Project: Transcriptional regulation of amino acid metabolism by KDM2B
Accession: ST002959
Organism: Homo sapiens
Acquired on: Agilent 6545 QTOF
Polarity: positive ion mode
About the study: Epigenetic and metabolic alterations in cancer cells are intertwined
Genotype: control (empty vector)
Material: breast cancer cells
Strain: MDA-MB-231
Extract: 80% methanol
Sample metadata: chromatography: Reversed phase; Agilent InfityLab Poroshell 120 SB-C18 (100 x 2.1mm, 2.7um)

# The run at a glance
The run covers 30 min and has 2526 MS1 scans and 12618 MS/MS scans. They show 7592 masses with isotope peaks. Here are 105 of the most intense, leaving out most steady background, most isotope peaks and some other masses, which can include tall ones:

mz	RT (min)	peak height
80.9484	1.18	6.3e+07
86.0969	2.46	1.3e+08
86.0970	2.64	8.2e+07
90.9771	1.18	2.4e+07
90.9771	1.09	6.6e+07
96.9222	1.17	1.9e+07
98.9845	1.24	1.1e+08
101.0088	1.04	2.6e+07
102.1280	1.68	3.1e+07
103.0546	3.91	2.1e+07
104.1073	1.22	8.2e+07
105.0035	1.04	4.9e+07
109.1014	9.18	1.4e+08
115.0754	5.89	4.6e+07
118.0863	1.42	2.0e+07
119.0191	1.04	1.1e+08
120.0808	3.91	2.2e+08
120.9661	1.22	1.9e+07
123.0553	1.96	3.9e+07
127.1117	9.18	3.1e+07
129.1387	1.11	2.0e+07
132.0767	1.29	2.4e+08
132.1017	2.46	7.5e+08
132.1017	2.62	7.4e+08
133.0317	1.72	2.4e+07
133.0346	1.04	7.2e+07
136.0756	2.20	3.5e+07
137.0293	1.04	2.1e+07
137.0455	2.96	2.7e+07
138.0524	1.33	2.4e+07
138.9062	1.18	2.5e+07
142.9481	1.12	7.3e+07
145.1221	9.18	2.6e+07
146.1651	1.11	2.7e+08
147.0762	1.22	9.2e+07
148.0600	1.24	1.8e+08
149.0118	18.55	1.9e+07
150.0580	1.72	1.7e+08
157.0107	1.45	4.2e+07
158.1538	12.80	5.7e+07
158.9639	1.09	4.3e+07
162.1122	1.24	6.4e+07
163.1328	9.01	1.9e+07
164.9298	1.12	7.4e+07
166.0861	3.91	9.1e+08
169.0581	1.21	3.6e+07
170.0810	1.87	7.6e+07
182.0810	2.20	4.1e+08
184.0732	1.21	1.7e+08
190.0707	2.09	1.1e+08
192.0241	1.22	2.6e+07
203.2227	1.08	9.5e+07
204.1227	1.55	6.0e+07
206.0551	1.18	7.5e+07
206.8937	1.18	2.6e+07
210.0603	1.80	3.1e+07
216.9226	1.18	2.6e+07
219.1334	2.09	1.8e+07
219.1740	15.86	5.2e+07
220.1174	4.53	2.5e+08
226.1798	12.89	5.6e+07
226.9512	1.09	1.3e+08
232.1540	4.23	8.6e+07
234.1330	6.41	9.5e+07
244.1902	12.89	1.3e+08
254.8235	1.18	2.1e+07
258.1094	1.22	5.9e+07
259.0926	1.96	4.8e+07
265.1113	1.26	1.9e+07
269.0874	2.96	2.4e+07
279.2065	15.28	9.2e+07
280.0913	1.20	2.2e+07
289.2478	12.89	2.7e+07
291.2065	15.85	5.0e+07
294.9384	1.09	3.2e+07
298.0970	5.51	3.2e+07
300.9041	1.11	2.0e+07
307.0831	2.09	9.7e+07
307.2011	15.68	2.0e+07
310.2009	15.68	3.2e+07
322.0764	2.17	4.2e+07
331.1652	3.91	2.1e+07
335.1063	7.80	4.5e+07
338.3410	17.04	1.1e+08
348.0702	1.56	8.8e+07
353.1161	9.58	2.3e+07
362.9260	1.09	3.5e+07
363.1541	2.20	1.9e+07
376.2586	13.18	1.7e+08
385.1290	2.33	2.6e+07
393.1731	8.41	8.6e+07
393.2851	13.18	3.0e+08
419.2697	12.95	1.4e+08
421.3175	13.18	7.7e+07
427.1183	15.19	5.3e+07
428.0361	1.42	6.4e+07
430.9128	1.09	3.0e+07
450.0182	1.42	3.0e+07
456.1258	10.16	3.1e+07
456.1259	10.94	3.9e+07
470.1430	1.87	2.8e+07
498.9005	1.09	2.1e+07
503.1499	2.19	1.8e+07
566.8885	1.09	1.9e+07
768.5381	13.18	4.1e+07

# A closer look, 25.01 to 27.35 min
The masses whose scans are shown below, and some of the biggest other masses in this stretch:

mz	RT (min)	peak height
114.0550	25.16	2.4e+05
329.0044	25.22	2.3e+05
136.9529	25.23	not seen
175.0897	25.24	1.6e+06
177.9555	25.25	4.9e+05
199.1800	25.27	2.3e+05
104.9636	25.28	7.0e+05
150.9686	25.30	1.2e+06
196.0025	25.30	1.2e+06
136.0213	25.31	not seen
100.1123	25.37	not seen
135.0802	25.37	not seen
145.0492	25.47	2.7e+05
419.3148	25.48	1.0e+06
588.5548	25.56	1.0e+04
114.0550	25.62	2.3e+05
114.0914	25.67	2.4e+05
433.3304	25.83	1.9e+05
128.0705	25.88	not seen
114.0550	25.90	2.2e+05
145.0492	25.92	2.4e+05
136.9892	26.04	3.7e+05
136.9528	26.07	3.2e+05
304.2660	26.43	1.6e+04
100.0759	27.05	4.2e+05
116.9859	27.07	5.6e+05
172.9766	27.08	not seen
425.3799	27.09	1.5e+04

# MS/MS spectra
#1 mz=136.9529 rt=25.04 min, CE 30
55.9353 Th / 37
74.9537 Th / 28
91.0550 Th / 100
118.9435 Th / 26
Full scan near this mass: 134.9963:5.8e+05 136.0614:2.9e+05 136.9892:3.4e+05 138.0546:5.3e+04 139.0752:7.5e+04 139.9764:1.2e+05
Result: Reads as iron adduct ion (FeCH5O4+).

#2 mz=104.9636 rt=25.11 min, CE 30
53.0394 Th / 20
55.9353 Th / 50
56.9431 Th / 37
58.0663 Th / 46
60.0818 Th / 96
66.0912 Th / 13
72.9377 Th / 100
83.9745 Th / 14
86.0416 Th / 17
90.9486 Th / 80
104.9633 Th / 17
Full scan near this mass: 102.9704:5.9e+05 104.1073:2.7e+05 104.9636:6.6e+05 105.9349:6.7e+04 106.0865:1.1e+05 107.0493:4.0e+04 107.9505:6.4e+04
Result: Reads as iron adduct ion (FeCH5O2+).

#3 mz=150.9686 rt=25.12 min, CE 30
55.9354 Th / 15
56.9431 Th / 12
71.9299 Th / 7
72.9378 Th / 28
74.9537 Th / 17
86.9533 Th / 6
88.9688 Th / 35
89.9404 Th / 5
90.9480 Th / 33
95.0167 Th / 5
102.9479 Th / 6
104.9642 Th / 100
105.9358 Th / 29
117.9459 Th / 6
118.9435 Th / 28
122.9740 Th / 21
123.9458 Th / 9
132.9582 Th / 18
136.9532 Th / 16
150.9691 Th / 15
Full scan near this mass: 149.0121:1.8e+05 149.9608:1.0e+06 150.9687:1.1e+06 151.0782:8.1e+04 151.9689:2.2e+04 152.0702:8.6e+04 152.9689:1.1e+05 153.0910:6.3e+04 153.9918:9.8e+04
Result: Reads as inorganic or metal-containing ion.

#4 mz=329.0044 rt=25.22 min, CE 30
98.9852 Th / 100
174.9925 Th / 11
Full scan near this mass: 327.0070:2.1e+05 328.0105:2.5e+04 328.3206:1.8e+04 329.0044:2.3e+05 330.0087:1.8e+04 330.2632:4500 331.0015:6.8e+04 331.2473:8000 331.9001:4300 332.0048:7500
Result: Best ion formula, uncertain: C9H19Cl3O4P+. What was isolated is the M+2 isotope of that ion.

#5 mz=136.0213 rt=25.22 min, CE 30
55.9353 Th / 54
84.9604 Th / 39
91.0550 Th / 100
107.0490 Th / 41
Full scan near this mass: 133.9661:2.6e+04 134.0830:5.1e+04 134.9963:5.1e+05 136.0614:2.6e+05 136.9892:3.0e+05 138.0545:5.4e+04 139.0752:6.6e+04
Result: Best ion formula, uncertain: C7H6NS+. A better scan would help confirm this.

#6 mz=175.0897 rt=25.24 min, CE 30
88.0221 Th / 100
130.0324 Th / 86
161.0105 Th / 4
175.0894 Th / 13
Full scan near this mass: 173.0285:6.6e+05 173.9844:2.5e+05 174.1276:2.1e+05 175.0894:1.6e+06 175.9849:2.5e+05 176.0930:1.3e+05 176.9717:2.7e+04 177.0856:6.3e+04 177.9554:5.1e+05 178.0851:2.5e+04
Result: Ion C7H15N2OS+, likely [M+H]+ of C7H14N2OS; structure open.
Structure candidates for C7H14N2OS [M+H]+, most likely first: N,N-dimethylmorpholine-4-carbothioamide, CN(C)C(=S)N1CCOCC1 0.36; not listed 0.64
Peak assignments: m/z 88.0221 C3H6NS+ loss of C4H9NO; m/z 130.0324 C5H8NOS+ loss of C2H7N; m/z 175.0894 C7H15N2OS+ precursor

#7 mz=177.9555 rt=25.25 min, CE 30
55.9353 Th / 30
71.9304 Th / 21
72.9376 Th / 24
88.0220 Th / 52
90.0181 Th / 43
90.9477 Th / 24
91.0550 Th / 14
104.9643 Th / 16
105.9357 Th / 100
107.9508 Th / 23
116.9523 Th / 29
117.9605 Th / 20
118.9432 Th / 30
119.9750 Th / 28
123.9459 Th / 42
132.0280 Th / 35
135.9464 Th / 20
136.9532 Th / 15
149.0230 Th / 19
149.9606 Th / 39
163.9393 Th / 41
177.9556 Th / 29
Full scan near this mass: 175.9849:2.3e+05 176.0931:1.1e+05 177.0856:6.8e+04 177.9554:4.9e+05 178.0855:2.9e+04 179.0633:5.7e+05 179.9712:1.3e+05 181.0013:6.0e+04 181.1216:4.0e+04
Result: Reads as inorganic or metal-containing ion.

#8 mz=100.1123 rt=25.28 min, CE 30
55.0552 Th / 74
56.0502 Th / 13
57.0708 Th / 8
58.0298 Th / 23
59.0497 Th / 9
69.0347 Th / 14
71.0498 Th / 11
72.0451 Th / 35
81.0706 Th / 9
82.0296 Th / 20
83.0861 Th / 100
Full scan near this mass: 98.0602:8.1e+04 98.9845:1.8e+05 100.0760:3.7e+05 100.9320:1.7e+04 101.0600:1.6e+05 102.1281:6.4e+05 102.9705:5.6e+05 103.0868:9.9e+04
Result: Ion C6H14N+, likely [M+H]+ of C6H13N; structure open.
Structure candidates for C6H13N [M+H]+, most likely first: Cyclohexylamine, NC1CCCCC1 0.43; not listed 0.57
Peak assignments: m/z 55.0552 C4H7+ loss of C2H7N; m/z 56.0502 C3H6N+ loss of C3H8; m/z 57.0708 C4H9+ loss of C2H5N; m/z 83.0861 C6H11+ loss of NH3

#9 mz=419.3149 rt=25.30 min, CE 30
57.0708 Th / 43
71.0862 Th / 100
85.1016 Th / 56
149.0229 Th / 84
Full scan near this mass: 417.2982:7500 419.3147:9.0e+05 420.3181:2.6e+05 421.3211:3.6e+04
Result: Low-mass fragments fit 85.1016 C6H13+, 71.0862 C5H11+.

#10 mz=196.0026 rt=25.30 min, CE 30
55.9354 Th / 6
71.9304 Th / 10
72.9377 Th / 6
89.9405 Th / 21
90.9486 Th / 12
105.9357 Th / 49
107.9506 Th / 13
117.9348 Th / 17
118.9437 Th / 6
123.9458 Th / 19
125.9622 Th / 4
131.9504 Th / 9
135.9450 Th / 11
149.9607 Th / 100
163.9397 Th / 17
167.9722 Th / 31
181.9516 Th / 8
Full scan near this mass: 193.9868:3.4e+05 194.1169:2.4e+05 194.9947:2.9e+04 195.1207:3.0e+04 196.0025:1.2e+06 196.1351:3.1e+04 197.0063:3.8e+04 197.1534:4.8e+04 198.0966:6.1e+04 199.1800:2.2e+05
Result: Reads as inorganic or metal-containing ion.

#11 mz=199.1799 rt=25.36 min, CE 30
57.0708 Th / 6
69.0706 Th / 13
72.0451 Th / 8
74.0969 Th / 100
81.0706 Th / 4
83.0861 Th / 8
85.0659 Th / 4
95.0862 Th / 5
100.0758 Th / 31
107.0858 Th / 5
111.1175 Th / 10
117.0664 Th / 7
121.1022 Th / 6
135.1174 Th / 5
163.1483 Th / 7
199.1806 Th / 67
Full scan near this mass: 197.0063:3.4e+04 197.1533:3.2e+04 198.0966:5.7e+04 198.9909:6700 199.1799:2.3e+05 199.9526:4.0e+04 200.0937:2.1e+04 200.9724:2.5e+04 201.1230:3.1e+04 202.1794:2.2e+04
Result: Ion C11H23N2O+, likely [M+H]+ of C11H22N2O; structure open. Class: Organic carbonic acids and derivatives.
Structure candidates for C11H22N2O [M+H]+, most likely first: 3-cyclohexyl-1,1-diethylurea, CCN(CC)C(=O)NC1CCCCC1 0.27; not listed 0.73
Peak assignments: m/z 57.0708 C4H9+ loss of C7H14N2O; m/z 69.0706 C5H9+ loss of C6H14N2O; m/z 72.0451 C3H6NO+ loss of C8H17N; m/z 74.0969 C4H12N+ loss of C7H11NO; m/z 81.0706 C6H9+ loss of C5H14N2O; m/z 83.0861 C6H11+ loss of C5H12N2O; m/z 85.0659 C5H9O+ loss of C6H14N2; m/z 95.0862 C7H11+ loss of C4H12N2O; m/z 100.0758 C5H10NO+ loss of C6H13N; m/z 107.0858 C8H11+; m/z 111.1175 C8H15+ loss of C3H8N2O; m/z 121.1022 C9H13+; m/z 135.1174 C10H15+; m/z 199.1806 C11H23N2O+ precursor

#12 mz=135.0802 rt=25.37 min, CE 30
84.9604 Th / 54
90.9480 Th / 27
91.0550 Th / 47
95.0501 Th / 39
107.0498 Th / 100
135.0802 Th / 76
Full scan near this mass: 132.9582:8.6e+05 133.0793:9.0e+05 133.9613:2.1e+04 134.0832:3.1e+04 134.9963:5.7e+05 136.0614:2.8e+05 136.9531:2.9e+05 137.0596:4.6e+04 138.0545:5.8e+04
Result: The ion is C9H11O+.
Peak assignments: m/z 91.0550 C7H7+ loss of C2H4O; m/z 95.0501 C6H7O+ loss of C3H4; m/z 107.0498 C7H7O+ loss of C2H4; m/z 135.0802 C9H11O+ precursor

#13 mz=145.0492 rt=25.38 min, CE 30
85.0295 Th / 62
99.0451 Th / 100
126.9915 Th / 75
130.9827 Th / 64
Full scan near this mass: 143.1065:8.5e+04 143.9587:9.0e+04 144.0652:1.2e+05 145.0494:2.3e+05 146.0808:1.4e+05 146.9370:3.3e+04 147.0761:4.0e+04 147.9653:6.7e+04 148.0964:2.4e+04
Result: The ion is C6H9O4+.
Peak assignments: m/z 85.0295 C4H5O2+ loss of C2H4O2; m/z 99.0451 C5H7O2+ loss of CH2O2

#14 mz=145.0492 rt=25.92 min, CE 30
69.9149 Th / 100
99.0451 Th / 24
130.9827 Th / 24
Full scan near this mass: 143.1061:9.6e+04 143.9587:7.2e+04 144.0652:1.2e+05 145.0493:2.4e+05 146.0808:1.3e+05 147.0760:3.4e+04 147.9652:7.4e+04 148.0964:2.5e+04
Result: Best ion formula, uncertain: C6H9O4+. Much of the strong signal is not assigned to this ion.

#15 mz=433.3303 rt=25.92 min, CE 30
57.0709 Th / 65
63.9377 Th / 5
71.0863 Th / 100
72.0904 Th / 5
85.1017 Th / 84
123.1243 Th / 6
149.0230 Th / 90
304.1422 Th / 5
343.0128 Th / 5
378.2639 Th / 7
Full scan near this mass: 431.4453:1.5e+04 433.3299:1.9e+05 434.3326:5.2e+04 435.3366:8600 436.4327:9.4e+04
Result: Best ion formula, uncertain: C27H45O4+. The call may need more than this one scan.
Peak assignments: m/z 57.0709 C4H9+; m/z 71.0863 C5H11+; m/z 85.1017 C6H13+; m/z 149.0230 C8H5O3+

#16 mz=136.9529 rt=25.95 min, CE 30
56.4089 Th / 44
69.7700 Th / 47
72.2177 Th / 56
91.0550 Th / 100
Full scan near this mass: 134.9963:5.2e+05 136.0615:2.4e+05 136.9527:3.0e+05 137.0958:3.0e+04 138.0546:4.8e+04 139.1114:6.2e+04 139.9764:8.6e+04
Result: Reads as iron adduct ion (FeCH5O4+). A better scan would help confirm this.

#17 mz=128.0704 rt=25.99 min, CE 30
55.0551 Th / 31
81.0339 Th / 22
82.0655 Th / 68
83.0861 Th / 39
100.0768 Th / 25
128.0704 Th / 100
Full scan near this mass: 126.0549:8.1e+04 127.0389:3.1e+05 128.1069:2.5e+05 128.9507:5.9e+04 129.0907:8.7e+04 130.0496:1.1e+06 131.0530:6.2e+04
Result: Ion C6H10NO2+, likely [M+H]+ of C6H9NO2; structure open.
Structure candidates for C6H9NO2 [M+H]+, most likely first: 2-Azabicyclo[2.1.1]hexane-1-carboxylic acid, O=C(O)C12CC(CN1)C2 0.30; 4-Methylene-proline, C=C1CNC(C(=O)O)C1 0.09; 2,3,4,5-tetrahydropyridine-2-carboxylic acid, O=C(O)C1CCCC=N1 0.08; not listed 0.53
Peak assignments: m/z 55.0551 C4H7+ loss of C2H3NO2; m/z 81.0339 C5H5O+ loss of CH5NO; m/z 82.0655 C5H8N+ loss of CH2O2; m/z 100.0768 C5H10NO+ loss of CO; m/z 128.0704 C6H10NO2+ precursor

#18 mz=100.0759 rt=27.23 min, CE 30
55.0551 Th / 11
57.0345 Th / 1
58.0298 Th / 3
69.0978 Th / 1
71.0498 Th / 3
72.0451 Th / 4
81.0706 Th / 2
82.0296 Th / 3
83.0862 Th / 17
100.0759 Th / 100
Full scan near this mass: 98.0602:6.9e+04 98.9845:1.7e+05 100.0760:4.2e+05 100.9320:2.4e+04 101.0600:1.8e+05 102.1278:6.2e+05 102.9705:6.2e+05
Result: Best ion formula, uncertain: C5H10NO+.

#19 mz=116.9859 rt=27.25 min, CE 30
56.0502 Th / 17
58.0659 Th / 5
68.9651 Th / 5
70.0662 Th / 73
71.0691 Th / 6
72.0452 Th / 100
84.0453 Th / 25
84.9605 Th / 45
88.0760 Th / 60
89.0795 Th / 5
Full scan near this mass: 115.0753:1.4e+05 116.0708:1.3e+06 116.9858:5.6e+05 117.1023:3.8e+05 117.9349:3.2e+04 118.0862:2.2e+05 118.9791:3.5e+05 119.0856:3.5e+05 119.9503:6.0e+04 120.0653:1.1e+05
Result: Precursor loses CH4O to 84.9605.

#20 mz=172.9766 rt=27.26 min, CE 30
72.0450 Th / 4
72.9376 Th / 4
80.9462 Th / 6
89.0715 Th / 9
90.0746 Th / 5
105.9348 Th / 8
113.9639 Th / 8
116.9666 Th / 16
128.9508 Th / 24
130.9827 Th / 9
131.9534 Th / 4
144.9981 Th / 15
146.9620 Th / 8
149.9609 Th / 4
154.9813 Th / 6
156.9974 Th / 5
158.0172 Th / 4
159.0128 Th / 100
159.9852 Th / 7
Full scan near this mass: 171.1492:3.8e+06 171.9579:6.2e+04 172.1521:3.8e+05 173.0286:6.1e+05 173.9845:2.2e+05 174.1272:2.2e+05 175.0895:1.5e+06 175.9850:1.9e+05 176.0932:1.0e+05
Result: Reads as inorganic or metal-containing ion.

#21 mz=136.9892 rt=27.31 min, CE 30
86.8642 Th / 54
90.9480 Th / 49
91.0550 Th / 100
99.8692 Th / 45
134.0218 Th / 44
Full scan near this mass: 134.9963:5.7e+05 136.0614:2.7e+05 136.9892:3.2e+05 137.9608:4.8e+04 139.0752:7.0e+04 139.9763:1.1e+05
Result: Reads as inorganic or metal-containing ion. A better scan would help confirm this.

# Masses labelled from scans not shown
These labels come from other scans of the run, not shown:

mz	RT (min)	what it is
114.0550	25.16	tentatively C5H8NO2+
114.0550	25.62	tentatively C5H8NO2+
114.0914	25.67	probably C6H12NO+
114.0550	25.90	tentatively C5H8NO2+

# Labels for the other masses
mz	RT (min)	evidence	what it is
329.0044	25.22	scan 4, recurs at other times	perhaps an isotope peak of C9H19Cl3O4P+ (perhaps background, or a peak's tail)
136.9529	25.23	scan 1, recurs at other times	probably an iron adduct ion (not in the survey scan, so doubtful) (perhaps background, or a peak's tail)
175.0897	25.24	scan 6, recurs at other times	probably C7H14N2OS [M+H]+ (perhaps background, or a peak's tail)
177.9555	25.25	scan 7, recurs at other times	probably an inorganic or metal-containing ion (perhaps background, or a peak's tail)
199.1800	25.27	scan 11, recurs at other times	probably C11H22N2O [M+H]+ (perhaps background, or a peak's tail)
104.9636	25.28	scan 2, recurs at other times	probably an iron adduct ion (perhaps background, or a peak's tail)
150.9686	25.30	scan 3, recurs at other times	probably an inorganic or metal-containing ion (perhaps background, or a peak's tail)
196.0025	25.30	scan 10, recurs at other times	probably an inorganic or metal-containing ion (perhaps background, or a peak's tail)
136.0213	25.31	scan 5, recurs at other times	tentatively C7H6NS+ (not in the survey scan, so doubtful) (perhaps background, or a peak's tail)
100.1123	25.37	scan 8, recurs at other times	probably C6H13N [M+H]+ (not in the survey scan, so doubtful) (perhaps background, or a peak's tail)
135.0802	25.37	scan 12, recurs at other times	C9H11O+ (not in the survey scan, so doubtful) (perhaps background, or a peak's tail)
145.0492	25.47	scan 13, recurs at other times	C6H9O4+ (perhaps background, or a peak's tail)
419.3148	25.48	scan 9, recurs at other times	unknown (perhaps background, or a peak's tail)
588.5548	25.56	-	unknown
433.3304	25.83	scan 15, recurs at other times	tentatively C27H45O4+ (perhaps background, or a peak's tail)
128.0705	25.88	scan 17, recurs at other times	probably C6H9NO2 [M+H]+ (not in the survey scan, so doubtful) (perhaps background, or a peak's tail)
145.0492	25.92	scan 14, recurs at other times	tentatively C6H9O4+ (the spectrum may be mixed) (perhaps background, or a peak's tail)
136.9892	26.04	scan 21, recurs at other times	probably an inorganic or metal-containing ion (perhaps background, or a peak's tail)
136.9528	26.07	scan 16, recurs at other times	probably an iron adduct ion (perhaps background, or a peak's tail)
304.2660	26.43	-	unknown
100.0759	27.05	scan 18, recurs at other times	tentatively C5H10NO+ (perhaps background, or a peak's tail)
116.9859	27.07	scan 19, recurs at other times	unknown (perhaps background, or a peak's tail)
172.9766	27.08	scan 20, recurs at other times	probably an inorganic or metal-containing ion (not in the survey scan, so doubtful) (perhaps background, or a peak's tail)
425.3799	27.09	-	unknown